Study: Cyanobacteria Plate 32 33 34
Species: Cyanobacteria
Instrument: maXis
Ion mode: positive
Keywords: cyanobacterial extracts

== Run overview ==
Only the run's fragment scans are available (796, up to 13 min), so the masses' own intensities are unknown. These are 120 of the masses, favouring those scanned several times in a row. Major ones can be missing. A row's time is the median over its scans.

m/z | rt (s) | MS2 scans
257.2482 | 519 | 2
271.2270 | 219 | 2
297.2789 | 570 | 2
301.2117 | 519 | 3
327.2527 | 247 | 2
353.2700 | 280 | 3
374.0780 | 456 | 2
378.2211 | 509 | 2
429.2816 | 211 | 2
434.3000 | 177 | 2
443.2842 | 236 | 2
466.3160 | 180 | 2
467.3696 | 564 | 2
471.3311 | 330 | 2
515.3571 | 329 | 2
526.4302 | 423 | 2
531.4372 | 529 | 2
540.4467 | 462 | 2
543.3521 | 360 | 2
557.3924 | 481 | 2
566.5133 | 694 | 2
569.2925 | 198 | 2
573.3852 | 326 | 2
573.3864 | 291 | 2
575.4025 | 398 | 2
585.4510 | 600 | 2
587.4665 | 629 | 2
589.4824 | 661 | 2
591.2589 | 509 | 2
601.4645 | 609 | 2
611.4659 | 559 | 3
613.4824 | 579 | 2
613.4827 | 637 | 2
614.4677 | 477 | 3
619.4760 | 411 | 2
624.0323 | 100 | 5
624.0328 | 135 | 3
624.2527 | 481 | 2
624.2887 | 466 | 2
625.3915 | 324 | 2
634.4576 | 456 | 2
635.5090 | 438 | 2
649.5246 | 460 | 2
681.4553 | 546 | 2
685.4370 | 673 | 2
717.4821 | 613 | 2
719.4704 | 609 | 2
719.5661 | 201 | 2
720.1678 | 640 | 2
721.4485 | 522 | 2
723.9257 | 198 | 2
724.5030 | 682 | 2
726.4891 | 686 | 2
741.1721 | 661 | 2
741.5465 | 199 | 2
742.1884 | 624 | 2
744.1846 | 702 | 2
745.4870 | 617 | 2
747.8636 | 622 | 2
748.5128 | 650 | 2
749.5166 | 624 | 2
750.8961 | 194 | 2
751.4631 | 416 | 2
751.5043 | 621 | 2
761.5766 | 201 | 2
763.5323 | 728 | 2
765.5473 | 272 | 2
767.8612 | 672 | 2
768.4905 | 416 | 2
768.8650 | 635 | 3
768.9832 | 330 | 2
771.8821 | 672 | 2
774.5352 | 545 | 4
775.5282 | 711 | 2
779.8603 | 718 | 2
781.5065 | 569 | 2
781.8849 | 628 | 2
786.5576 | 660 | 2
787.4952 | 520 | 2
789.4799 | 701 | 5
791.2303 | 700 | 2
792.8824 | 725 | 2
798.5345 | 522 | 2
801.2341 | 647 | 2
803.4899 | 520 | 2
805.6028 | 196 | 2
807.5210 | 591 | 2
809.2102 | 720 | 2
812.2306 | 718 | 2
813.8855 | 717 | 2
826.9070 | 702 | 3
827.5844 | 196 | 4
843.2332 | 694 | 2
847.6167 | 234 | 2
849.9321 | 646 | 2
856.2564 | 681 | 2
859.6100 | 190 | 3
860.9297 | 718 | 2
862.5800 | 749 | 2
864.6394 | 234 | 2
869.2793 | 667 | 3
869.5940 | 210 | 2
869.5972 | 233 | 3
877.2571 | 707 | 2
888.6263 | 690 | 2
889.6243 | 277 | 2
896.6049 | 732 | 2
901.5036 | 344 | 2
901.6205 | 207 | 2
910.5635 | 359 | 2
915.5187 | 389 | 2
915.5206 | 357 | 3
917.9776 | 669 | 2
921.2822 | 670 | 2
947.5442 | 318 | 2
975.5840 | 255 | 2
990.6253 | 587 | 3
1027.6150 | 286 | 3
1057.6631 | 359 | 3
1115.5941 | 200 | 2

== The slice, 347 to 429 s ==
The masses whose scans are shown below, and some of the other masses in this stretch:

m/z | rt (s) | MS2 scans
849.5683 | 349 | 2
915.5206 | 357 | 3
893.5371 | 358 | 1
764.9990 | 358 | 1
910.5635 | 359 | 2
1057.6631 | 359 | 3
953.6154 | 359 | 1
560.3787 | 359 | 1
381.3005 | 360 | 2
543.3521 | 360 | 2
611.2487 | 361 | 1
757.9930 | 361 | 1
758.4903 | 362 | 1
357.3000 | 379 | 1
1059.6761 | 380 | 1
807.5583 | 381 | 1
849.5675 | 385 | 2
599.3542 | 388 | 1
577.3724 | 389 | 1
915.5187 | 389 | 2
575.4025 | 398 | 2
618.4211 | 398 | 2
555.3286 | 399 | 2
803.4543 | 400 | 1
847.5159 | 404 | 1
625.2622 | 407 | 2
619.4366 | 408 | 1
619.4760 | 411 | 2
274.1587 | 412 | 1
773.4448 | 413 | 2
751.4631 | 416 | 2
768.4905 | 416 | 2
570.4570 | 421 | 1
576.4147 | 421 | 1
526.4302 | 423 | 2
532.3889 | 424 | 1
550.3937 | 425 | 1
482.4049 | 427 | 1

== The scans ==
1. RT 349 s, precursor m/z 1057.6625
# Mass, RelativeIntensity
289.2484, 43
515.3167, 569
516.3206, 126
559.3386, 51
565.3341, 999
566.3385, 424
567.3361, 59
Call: Best ion formula, uncertain: C53H89N10O12+. Another ion of the same compound would help confirm this. Much of the strong signal is not assigned to this ion.

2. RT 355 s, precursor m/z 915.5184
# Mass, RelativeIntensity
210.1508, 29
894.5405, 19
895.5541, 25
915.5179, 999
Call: Composition C48H72N6NaO10+; not identified further. Another ion of the same compound would help confirm this.

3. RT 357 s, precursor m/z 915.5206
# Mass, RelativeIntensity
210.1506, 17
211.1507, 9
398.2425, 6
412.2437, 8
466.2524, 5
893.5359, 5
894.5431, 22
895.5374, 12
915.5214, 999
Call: Composition C48H72N6NaO10+; not identified further. Another ion of the same compound would help confirm this.

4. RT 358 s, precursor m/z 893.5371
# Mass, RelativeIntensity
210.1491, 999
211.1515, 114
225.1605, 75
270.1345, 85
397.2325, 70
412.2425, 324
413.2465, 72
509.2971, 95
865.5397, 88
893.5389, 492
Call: C48H73N6O10+; most likely C48H72N6O10 as [M+H]+. No structure assigned. Confidence 0.93. Likely class: Peptidomimetics.
Structure candidates for C48H72N6O10 [M+H]+, most likely first: Homodolastatin 16, CCC(C)C1C(=O)N2CCCC2C(=O)NC(C(C)Cc2ccccc2)C(=O)N2CCCC2C(=O)NC(C(C)C)C(C)C(=O)OC(C)C(=O)N2CCCC2C(=O)OC(C(C)C)C(=O)N1C, p=0.45; CCC(C)C1C(=O)N2CCCC2C(=O)NC(C(C)Cc2ccccc2)C(=O)C2CCC(N2)C(=O)NC(C(C)C)C(C)C(=O)OC(C)C(=O)N2CCCC2C(=O)OC(C(C)C)C(=O)N1C, p=0.10; none of these, p=0.45
Peak formulas, by exact mass: 210.1491 C12H20NO2+; 225.1605 C12H21N2O2+; 509.2971 C25H41N4O7+; 865.5397 C47H73N6O9+ loss of CO; 893.5389 C48H73N6O10+ precursor

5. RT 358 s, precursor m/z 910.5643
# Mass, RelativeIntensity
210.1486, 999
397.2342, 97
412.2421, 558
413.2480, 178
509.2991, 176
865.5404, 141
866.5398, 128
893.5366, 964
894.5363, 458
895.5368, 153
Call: Elutes with scan 4, and the two masses fit one molecule, C48H72N6O10, as [M+H]+ there and [M+NH4]+ here. The ion is then C48H76N7O10+.
Structure candidates for C48H72N6O10 [M+NH4]+, most likely first: Homodolastatin 16, CCC(C)C1C(=O)N2CCCC2C(=O)NC(C(C)Cc2ccccc2)C(=O)N2CCCC2C(=O)NC(C(C)C)C(C)C(=O)OC(C)C(=O)N2CCCC2C(=O)OC(C(C)C)C(=O)N1C, p=0.15; CCC(C)C1OC(=O)C2CCCN2C(=O)C(C)OC(=O)C(C)C(C(C)C)NC(=O)C2CCCN2C(=O)C(C(C)Cc2ccccc2)NC(=O)C2CCCN2C(=O)C(C(C)C)N(C)C1=O (in silico), p=0.05; CCC(C)C1C(=O)N2CCCC2C(=O)NC(C(C)Cc2ccccc2)C(=O)C2CCC(N2)C(=O)NC(C(C)C)C(C)C(=O)OC(C)C(=O)N2CCCC2C(=O)OC(C(C)C)C(=O)N1C, p=0.04; none of these, p=0.76
Peak formulas, by exact mass: 210.1486 C12H20NO2+; 865.5404 C47H73N6O9+ loss of CH3NO; 866.5398 C46H72N7O9+ loss of C2H4O; 893.5366 C48H73N6O10+ loss of NH3; 894.5363 C47H72N7O10+ loss of CH4

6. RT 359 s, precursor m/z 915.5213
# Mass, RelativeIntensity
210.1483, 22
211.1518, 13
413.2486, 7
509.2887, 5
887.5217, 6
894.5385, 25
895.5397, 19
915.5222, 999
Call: Comes out with scan 4, and together they fit one molecule, C48H72N6O10, as [M+H]+ there and [M+Na]+ here. That would make the ion C48H72N6NaO10+.
Peak formulas, by exact mass: 210.1483 C12H20NO2+; 887.5217 C47H72N6NaO9+ loss of CO; 915.5222 C48H72N6NaO10+ precursor

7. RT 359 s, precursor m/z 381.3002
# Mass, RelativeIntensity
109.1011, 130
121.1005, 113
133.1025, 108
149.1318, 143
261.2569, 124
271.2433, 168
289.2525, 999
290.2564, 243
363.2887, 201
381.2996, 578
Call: Composition C23H41O4+; not identified further. Confidence 1.00.
Peak formulas, by exact mass: 109.1011 C8H13+; 121.1005 C9H13+; 149.1318 C11H17+; 261.2569 C19H33+; 271.2433 C20H31+; 289.2525 C20H33O+ loss of C3H8O3; 363.2887 C23H39O3+ loss of H2O; 381.2996 C23H41O4+ precursor

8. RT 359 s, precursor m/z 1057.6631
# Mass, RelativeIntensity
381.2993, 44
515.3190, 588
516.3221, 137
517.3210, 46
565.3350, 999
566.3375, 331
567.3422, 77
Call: Best ion formula, uncertain: C53H89N10O12+. Another ion of the same compound would help confirm this. Much of the strong signal is not assigned to this ion.

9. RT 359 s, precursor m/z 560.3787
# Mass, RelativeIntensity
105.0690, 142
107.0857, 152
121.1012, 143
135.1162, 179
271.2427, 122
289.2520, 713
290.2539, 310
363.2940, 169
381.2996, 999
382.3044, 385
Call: C29H54NO9+; most likely C29H50O9 as [M+NH4]+. No structure assigned. Confidence 0.72.
Peak formulas, by exact mass: 105.0690 C8H9+; 107.0857 C8H11+; 121.1012 C9H13+; 135.1162 C10H15+; 271.2427 C20H31+; 289.2520 C20H33O+; 363.2940 C26H37N+•; 381.2996 C23H41O4+

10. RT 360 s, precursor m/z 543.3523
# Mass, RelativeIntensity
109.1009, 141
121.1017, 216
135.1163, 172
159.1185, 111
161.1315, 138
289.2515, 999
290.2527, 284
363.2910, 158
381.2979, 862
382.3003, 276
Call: Elutes with scan 9, and together they fit one molecule, C29H50O9, as [M+NH4]+ there and [M+H]+ here. So this ion is probably C29H51O9+.
Peak formulas, by exact mass: 109.1009 C8H13+; 121.1017 C9H13+; 135.1163 C10H15+; 161.1315 C12H17+; 289.2515 C20H33O+; 363.2910 C23H39O3+; 381.2979 C23H41O4+

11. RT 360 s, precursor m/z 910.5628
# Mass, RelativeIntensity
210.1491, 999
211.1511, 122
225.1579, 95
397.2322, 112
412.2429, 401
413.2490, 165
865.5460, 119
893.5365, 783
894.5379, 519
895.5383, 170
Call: Elutes with scan 4, and together they fit one molecule, C48H72N6O10, as [M+H]+ there and [M+NH4]+ here. That would make the ion C48H76N7O10+.
Structure candidates for C48H72N6O10 [M+NH4]+, most likely first: Homodolastatin 16, CCC(C)C1C(=O)N2CCCC2C(=O)NC(C(C)Cc2ccccc2)C(=O)N2CCCC2C(=O)NC(C(C)C)C(C)C(=O)OC(C)C(=O)N2CCCC2C(=O)OC(C(C)C)C(=O)N1C, p=0.15; CCC(C)C1OC(=O)C2CCCN2C(=O)C(C)OC(=O)C(C)C(C(C)C)NC(=O)C2CCCN2C(=O)C(C(C)Cc2ccccc2)NC(=O)C2CCCN2C(=O)C(C(C)C)N(C)C1=O (in silico), p=0.05; CCC(C)C1C(=O)N2CCCC2C(=O)NC(C(C)Cc2ccccc2)C(=O)C2CCC(N2)C(=O)NC(C(C)C)C(C)C(=O)OC(C)C(=O)N2CCCC2C(=O)OC(C(C)C)C(=O)N1C, p=0.04; none of these, p=0.76
Peak formulas, by exact mass: 210.1491 C12H20NO2+; 865.5460 C47H73N6O9+ loss of CH3NO; 893.5365 C48H73N6O10+ loss of NH3; 894.5379 C47H72N7O10+ loss of CH4

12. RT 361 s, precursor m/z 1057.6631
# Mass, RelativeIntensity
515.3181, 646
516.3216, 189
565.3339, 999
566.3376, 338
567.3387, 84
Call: Best ion formula, uncertain: C53H89N10O12+. Another ion of the same compound would help confirm this. Much of the strong signal is not assigned to this ion.

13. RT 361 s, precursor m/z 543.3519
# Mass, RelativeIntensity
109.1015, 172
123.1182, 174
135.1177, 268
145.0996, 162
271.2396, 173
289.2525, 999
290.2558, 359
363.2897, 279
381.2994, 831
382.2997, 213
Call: Appears at about the same time as scan 9, and the two masses fit one molecule, C29H50O9, as [M+NH4]+ there and [M+H]+ here. So this ion is probably C29H51O9+.
Peak formulas, by exact mass: 109.1015 C8H13+; 135.1177 C10H15+; 289.2525 C20H33O+; 363.2897 C23H39O3+; 381.2994 C23H41O4+

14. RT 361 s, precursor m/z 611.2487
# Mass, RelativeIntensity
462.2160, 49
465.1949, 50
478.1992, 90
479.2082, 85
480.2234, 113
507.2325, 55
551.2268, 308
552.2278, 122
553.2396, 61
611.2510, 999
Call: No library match. No confident formula. Neutral losses: C2H4O2 to 551.2268, C5H8O4 to 479.2082.

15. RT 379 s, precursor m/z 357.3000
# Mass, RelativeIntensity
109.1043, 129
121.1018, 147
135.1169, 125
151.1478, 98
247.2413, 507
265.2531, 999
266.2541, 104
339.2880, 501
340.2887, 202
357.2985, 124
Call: C21H40O4, [M+H]+: MG 18:1 or an isomer (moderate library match).
Peak formulas, by exact mass: 121.1018 C9H13+; 135.1169 C10H15+; 151.1478 C11H19+; 247.2413 C18H31+; 265.2531 C18H33O+ loss of C3H8O3; 339.2880 C21H39O3+ loss of H2O; 357.2985 C21H41O4+ precursor

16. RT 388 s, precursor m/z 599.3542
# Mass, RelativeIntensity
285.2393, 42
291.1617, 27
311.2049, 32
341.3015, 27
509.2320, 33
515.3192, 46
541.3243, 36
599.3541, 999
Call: Composition C33H52NaO8+; not identified further. Another ion of the same compound would help confirm this.

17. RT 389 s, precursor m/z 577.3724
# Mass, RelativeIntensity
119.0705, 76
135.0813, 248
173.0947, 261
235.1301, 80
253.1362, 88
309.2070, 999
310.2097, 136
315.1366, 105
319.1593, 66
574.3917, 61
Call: Best ion formula, uncertain: C33H53O8+. Another ion of the same compound would help confirm this. Confidence 0.60.
Peak formulas, by exact mass: 119.0705 C5H11O3+; 135.0813 C9H11O+; 309.2070 C18H29O4+; 315.1366 C22H19O2+

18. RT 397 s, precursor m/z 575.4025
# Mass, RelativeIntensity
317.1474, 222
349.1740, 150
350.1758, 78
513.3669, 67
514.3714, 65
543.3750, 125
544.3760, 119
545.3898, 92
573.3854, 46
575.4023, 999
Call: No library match. No confident formula. Neutral losses: CH2O to 545.3898, CH4O to 543.3750.

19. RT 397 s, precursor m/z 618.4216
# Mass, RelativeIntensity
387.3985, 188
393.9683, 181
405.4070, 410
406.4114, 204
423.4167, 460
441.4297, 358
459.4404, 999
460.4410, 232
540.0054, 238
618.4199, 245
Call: Composition C32H60NO10+; not identified further. This scan alone may not settle the call.

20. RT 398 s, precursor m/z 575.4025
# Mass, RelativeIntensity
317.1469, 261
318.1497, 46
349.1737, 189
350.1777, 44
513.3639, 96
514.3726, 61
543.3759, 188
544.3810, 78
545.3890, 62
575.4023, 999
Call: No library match. No confident formula. Neutral losses: CH2O to 545.3890, CH4O to 543.3759.

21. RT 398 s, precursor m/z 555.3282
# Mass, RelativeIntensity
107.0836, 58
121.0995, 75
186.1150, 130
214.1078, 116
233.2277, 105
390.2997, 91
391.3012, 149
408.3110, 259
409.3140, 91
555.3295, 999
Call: Composition C31H48NaO7+; not identified further. Another ion of the same compound would help confirm this.

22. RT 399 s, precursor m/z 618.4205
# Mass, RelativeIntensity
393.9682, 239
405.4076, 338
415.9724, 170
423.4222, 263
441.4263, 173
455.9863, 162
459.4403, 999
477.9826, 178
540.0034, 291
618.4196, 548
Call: Composition C32H60NO10+; not identified further. This scan alone may not settle the call.

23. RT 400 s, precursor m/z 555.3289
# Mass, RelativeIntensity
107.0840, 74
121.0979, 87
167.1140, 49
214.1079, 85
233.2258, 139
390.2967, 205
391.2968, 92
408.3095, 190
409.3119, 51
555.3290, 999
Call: C31H48NaO7+; most likely C31H48O7 as [M+Na]+. No structure assigned. Another ion of the same compound would help confirm this. Confidence 0.76.
Peak formulas, by exact mass: 233.2258 C17H29+; 555.3290 C31H48NaO7+ precursor

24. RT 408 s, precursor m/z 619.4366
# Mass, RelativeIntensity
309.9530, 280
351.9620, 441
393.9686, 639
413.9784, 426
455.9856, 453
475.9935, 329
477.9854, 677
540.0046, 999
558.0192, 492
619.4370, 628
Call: Best ion formula, uncertain: C31H64NaO10+. Another ion of the same compound would help confirm this. Much of the strong signal is not assigned to this ion.

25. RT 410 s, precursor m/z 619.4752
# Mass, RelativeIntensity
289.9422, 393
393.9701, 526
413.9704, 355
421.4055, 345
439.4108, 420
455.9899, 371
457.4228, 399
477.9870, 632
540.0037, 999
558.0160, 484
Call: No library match. No confident formula. Neutral losses: C6H10O5 to 457.4228, C6H12O6 to 439.4108.

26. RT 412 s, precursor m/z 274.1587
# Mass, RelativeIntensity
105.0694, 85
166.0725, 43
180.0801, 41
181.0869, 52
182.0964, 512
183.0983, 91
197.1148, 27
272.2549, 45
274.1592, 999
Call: C20H20N+; most likely C20H19N as [M+H]+. No structure assigned. Confidence 0.99. Likely class: Benzene and substituted derivatives.
Peak formulas, by exact mass: 105.0694 C8H9+; 180.0801 C13H10N+ loss of C7H10; 182.0964 C13H12N+ loss of C7H8; 274.1592 C20H20N+ precursor

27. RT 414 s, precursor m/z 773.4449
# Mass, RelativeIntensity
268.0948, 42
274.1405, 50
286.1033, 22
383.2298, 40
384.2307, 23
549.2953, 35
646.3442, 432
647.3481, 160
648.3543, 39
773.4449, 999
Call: C42H62N4NaO8+; most likely C42H62N4O8 as [M+Na]+. No structure assigned. Confidence 0.95. Likely class: Peptidomimetics.
Structure candidates for C42H62N4O8 [M+Na]+, most likely first: C#CCCCC1OC(=O)C(C(C)CC)N(C)C(=O)C2CCCN2C(=O)C(Cc2ccccc2)OC(=O)C(C(C)CC)N(C)C(=O)C(C(C)C)NC(=O)C1C (in silico), p=0.22; none of these, p=0.78

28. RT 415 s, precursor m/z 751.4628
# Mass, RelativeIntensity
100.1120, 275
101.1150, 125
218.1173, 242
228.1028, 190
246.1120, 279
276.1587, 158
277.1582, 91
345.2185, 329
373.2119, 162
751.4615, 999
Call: Appears at about the same time as scan 27, and together they fit one molecule, C42H62N4O8, as [M+Na]+ there and [M+H]+ here. That would make the ion C42H63N4O8+.
Peak formulas, by exact mass: 100.1120 C6H14N+; 218.1173 C13H16NO2+; 228.1028 C14H14NO2+; 246.1120 C14H16NO3+; 276.1587 C16H22NO3+; 277.1582 C20H21O+; 345.2185 C20H29N2O3+; 373.2119 C21H29N2O4+; 751.4615 C42H63N4O8+ precursor

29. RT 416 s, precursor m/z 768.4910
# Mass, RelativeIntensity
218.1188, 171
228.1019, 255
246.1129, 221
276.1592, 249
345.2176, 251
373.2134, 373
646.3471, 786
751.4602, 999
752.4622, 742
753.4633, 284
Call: Appears at about the same time as scan 27, and the two masses fit one molecule, C42H62N4O8, as [M+Na]+ there and [M+NH4]+ here. From this scan alone: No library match. No confident formula. Neutral losses: NH3 to 751.4602.

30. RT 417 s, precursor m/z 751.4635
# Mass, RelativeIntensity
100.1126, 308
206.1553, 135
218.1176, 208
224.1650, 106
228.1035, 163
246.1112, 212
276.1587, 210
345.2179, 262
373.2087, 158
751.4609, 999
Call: Appears at about the same time as scan 27, and together they fit one molecule, C42H62N4O8, as [M+Na]+ there and [M+H]+ here. The ion is then C42H63N4O8+.
Peak formulas, by exact mass: 100.1126 C6H14N+; 218.1176 C13H16NO2+; 224.1650 C13H22NO2+; 276.1587 C16H22NO3+; 345.2179 C20H29N2O3+; 373.2087 C16H29N4O6+; 751.4609 C42H63N4O8+ precursor

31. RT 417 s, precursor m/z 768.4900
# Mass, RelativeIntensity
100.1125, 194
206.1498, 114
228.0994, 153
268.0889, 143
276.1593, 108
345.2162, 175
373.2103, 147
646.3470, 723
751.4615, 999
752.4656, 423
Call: Elutes with scan 27, and the two masses fit one molecule, C42H62N4O8, as [M+Na]+ there and [M+NH4]+ here. That would make the ion C42H66N5O8+.
Peak formulas, by exact mass: 100.1125 C6H14N+; 206.1498 C8H20N3O3+; 268.0889 C6H14N5O7+; 276.1593 C16H22NO3+; 345.2162 C20H29N2O3+; 751.4615 C42H63N4O8+ loss of NH3

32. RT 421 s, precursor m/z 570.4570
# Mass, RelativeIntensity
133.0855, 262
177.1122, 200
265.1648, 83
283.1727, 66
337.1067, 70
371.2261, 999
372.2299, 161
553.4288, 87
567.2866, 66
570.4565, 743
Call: C29H64NO9+; most likely C29H60O9 as [M+NH4]+. No structure assigned. Confidence 0.91.
Structure candidates for C29H60O9 [M+NH4]+, most likely first: CCCCCCCCCCCC(C)OCCOCCOCCOCCOCCOCCOCCOCCO, p=0.23; CCCCCCCCCCCCCOCCOCCOCCOCCOCCOCCOCCOCCO, p=0.06; CCCCCCC(CCCCCC)OCCOCCOCCOCCOCCOCCOCCOCCO (in silico), p=0.03; none of these, p=0.68
Peak formulas, by exact mass: 133.0855 C6H13O3+; 177.1122 C8H17O4+; 265.1648 C12H25O6+; 371.2261 C16H35O9+; 553.4288 C29H61O9+ loss of NH3; 570.4565 C29H64NO9+ precursor

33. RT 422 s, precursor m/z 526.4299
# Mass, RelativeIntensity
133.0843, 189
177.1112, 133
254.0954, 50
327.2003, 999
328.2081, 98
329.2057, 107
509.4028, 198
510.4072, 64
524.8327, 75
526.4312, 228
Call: C27H60NO8+; most likely C27H56O8 as [M+NH4]+. No structure assigned. Confidence 0.77.
Structure candidates for C27H56O8 [M+NH4]+, most likely first: CCCCCCCCCCCC(C)OCCOCCOCCOCCOCCOCCOCCO (in silico), p=0.07; CCCCC(CCCC)(CCCC)OCCOCCOCCOCCOCCOCCOCCO, p=0.03; CCCCCCC(CCCCCC)OCCOCCOCCOCCOCCOCCOCCO (in silico), p=0.03; CCCCCCCCCCC(CC)OCCOCCOCCOCCOCCOCCOCCO (in silico), p=0.03; none of these, p=0.84
Peak formulas, by exact mass: 327.2003 C14H31O8+; 509.4028 C27H57O8+ loss of NH3; 526.4312 C27H60NO8+ precursor

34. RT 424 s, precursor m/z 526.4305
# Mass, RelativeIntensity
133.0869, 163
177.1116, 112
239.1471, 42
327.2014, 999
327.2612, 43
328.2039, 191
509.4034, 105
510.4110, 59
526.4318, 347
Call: C27H60NO8+; most likely C27H56O8 as [M+NH4]+. No structure assigned. Confidence 0.78.
Structure candidates for C27H56O8 [M+NH4]+, most likely first: CCCCCCCCCCCC(C)OCCOCCOCCOCCOCCOCCOCCO (in silico), p=0.07; CCCCC(CCCC)(CCCC)OCCOCCOCCOCCOCCOCCOCCO, p=0.03; CCCCCCC(CCCCCC)OCCOCCOCCOCCOCCOCCOCCO (in silico), p=0.03; CCCCCCCCCCC(CC)OCCOCCOCCOCCOCCOCCOCCO (in silico), p=0.03; none of these, p=0.84
Peak formulas, by exact mass: 327.2014 C14H31O8+; 509.4034 C27H57O8+ loss of NH3; 526.4318 C27H60NO8+ precursor

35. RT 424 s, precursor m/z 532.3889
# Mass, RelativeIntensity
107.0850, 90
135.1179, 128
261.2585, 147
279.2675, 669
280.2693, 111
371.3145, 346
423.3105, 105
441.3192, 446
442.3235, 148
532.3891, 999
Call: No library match. No confident formula. Low-mass fragments fit 135.1179 C10H15+, 107.0850 C8H11+.

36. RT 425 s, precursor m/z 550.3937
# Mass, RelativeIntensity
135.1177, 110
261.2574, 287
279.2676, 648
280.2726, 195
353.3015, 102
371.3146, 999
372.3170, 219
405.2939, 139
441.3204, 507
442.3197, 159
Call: Composition C26H57NNaO9+; not identified further. Another ion of the same compound would help confirm this. Confidence 0.91.
Peak formulas, by exact mass: 135.1177 C10H15+; 261.2574 C19H33+; 279.2676 C19H35O+; 353.3015 C20H42NaO3+

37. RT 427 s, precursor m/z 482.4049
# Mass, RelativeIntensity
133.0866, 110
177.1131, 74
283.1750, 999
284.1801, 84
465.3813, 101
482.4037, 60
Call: C25H56NO7+; most likely C25H52O7 as [M+NH4]+. No structure assigned. Confidence 0.97. Likely class: Organooxygen compounds.
Peak formulas, by exact mass: 283.1750 C12H27O7+; 465.3813 C25H53O7+ loss of NH3; 482.4037 C25H56NO7+ precursor

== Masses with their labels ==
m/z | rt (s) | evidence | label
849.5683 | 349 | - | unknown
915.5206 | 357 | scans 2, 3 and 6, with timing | probably [M+Na]+ of the molecule that gives 893.5371 (C48H72N6O10)
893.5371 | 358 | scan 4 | probably C48H72N6O10 [M+H]+
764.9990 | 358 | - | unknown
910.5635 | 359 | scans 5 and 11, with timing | probably [M+NH4]+ of the molecule that gives 893.5371 (C48H72N6O10)
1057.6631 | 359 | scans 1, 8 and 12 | tentatively C53H89N10O12+ (the spectrum may be mixed)
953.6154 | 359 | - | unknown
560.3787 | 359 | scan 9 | probably C29H50O9 [M+NH4]+
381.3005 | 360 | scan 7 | C23H41O4+
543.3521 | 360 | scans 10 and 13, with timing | probably [M+H]+ of the molecule that gives 560.3787 (C29H50O9)
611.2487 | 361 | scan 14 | unknown
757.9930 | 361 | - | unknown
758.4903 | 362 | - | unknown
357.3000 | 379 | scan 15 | tentatively MG 18:1 or an isomer, C21H40O4 [M+H]+
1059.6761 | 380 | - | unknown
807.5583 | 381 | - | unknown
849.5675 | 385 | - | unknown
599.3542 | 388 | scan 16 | probably C33H52NaO8+
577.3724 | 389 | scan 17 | tentatively C33H53O8+
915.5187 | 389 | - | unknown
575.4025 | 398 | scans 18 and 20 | unknown
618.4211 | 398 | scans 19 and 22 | probably C32H60NO10+
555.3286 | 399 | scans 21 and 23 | probably C31H48O7 [M+Na]+
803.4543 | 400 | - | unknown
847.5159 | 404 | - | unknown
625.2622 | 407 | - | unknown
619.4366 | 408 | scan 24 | tentatively C31H64NaO10+ (the spectrum may be mixed)
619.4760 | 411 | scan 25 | unknown
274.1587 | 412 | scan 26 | probably C20H19N [M+H]+
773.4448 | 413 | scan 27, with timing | probably [M+Na]+ of the molecule that gives 751.4631 (C42H62N4O8)
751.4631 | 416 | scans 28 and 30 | probably C42H62N4O8 [M+H]+
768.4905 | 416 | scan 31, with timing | probably [M+NH4]+ of the molecule that gives 751.4631 (C42H62N4O8)
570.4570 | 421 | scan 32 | probably C29H60O9 [M+NH4]+
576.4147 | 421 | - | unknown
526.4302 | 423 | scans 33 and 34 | probably C27H56O8 [M+NH4]+
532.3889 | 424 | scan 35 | unknown
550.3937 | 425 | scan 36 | probably C26H57NNaO9+
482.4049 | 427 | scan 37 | probably C25H52O7 [M+NH4]+

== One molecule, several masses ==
- At 358 s, 3 masses probably come from one molecule, C48H72N6O10: 893.5371 [M+H]+, 915.5206 [M+Na]+ and 910.5635 [M+NH4]+.
- At 359 s, 2 masses probably come from one molecule, C29H50O9: 560.3787 [M+NH4]+ and 543.3521 [M+H]+.
- At 416 s, 3 masses probably come from one molecule, C42H62N4O8: 751.4631 [M+H]+, 773.4448 [M+Na]+ and 768.4905 [M+NH4]+.